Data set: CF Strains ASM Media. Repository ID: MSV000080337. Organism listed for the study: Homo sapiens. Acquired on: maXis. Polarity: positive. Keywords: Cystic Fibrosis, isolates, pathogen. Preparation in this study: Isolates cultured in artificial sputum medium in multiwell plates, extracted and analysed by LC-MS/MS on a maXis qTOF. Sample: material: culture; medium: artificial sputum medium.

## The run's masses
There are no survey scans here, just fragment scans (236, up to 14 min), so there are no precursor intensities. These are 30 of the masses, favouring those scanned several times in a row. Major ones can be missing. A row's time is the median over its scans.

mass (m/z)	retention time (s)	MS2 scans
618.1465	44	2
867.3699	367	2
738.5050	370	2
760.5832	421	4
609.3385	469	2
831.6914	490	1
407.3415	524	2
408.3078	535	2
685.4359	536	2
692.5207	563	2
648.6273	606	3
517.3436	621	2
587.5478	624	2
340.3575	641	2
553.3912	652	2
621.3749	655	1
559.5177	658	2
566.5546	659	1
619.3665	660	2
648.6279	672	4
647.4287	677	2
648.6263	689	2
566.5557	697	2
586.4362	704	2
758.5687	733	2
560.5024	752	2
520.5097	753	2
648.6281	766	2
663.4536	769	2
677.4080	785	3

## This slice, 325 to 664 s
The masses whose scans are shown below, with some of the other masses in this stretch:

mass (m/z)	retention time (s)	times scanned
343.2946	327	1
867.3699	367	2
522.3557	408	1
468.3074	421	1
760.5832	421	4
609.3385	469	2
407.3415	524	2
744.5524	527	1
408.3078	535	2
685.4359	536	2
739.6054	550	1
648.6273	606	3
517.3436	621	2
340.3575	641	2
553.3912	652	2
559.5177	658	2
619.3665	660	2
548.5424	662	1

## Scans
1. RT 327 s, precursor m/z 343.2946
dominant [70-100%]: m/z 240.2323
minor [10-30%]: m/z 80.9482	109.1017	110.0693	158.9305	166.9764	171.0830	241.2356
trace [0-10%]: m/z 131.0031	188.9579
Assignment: The ion is C19H39N2O3+. Likely class: Carboxylic acids and derivatives.
Fragment ions:
m/z 109.1017 C8H13+
m/z 240.2323 C15H30NO+

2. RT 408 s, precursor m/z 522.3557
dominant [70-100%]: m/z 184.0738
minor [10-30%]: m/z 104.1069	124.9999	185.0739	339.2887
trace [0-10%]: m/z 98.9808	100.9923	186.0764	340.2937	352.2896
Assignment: LPC 18:1, C26H52NO7P, [M+H]+; lysophosphatidylcholine by its class-specific fragments. Double-bond position and branching are not determined.
Fragment ions:
m/z 104.1069 C5H14NO+
m/z 124.9999 C2H6O4P+
m/z 184.0738 C5H15NO4P+
m/z 339.2887 C21H39O3+

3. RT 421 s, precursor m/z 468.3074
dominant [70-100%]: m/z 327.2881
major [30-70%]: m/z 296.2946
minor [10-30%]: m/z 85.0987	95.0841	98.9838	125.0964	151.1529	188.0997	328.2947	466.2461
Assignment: lysophosphatidylethanolamine; LPE 17:0; C22H46NO7P; [M+H]+.
Fragment ions:
m/z 98.9838 H4O4P+
m/z 125.0964 C8H13O+
m/z 296.2946 C19H38NO+
m/z 327.2881 C20H39O3+

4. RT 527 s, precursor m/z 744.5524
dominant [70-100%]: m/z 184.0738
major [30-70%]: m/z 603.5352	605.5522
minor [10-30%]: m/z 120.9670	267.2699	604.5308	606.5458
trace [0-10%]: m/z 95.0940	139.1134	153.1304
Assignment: The ion is C41H79NO8P+. Likely class: Glycerophospholipids.
Fragment ions:
m/z 184.0738 C5H15NO4P+
m/z 267.2699 C18H35O+
m/z 603.5352 C39H71O4+
m/z 604.5308 C38H70NO4+
m/z 605.5522 C39H73O4+
m/z 606.5458 C38H72NO4+

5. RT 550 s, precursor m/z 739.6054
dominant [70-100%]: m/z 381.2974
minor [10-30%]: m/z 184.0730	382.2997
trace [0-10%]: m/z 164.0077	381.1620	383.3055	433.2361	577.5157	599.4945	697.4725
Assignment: The ion is C42H84NaO8+.
Fragment ions:
m/z 577.5157 C35H70NaO4+

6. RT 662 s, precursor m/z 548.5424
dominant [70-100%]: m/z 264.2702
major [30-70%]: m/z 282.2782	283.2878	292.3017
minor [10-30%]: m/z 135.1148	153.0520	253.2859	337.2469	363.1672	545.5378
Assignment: Lipid: Cer 36:1;O2 (C36H71NO3, [M+H-H2O]+).
Fragment ions:
m/z 264.2702 C18H34N+
m/z 282.2782 C18H36NO+
m/z 292.3017 C20H38N+

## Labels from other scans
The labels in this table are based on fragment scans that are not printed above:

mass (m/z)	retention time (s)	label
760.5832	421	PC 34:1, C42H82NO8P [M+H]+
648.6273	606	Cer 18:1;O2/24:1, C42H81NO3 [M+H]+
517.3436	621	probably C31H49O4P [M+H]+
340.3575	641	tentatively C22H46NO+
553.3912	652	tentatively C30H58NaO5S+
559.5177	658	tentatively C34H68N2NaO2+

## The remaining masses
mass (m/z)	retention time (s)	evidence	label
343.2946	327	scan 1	C19H39N2O3+
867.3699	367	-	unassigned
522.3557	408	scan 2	LPC 18:1, C26H52NO7P [M+H]+
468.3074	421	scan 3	LPE 17:0, C22H46NO7P [M+H]+
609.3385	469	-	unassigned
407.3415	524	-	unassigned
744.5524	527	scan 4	C41H79NO8P+
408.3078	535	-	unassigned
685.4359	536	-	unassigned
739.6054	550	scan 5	C42H84NaO8+
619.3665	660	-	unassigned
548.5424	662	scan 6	Cer 36:1;O2, C36H71NO3 [M+H-H2O]+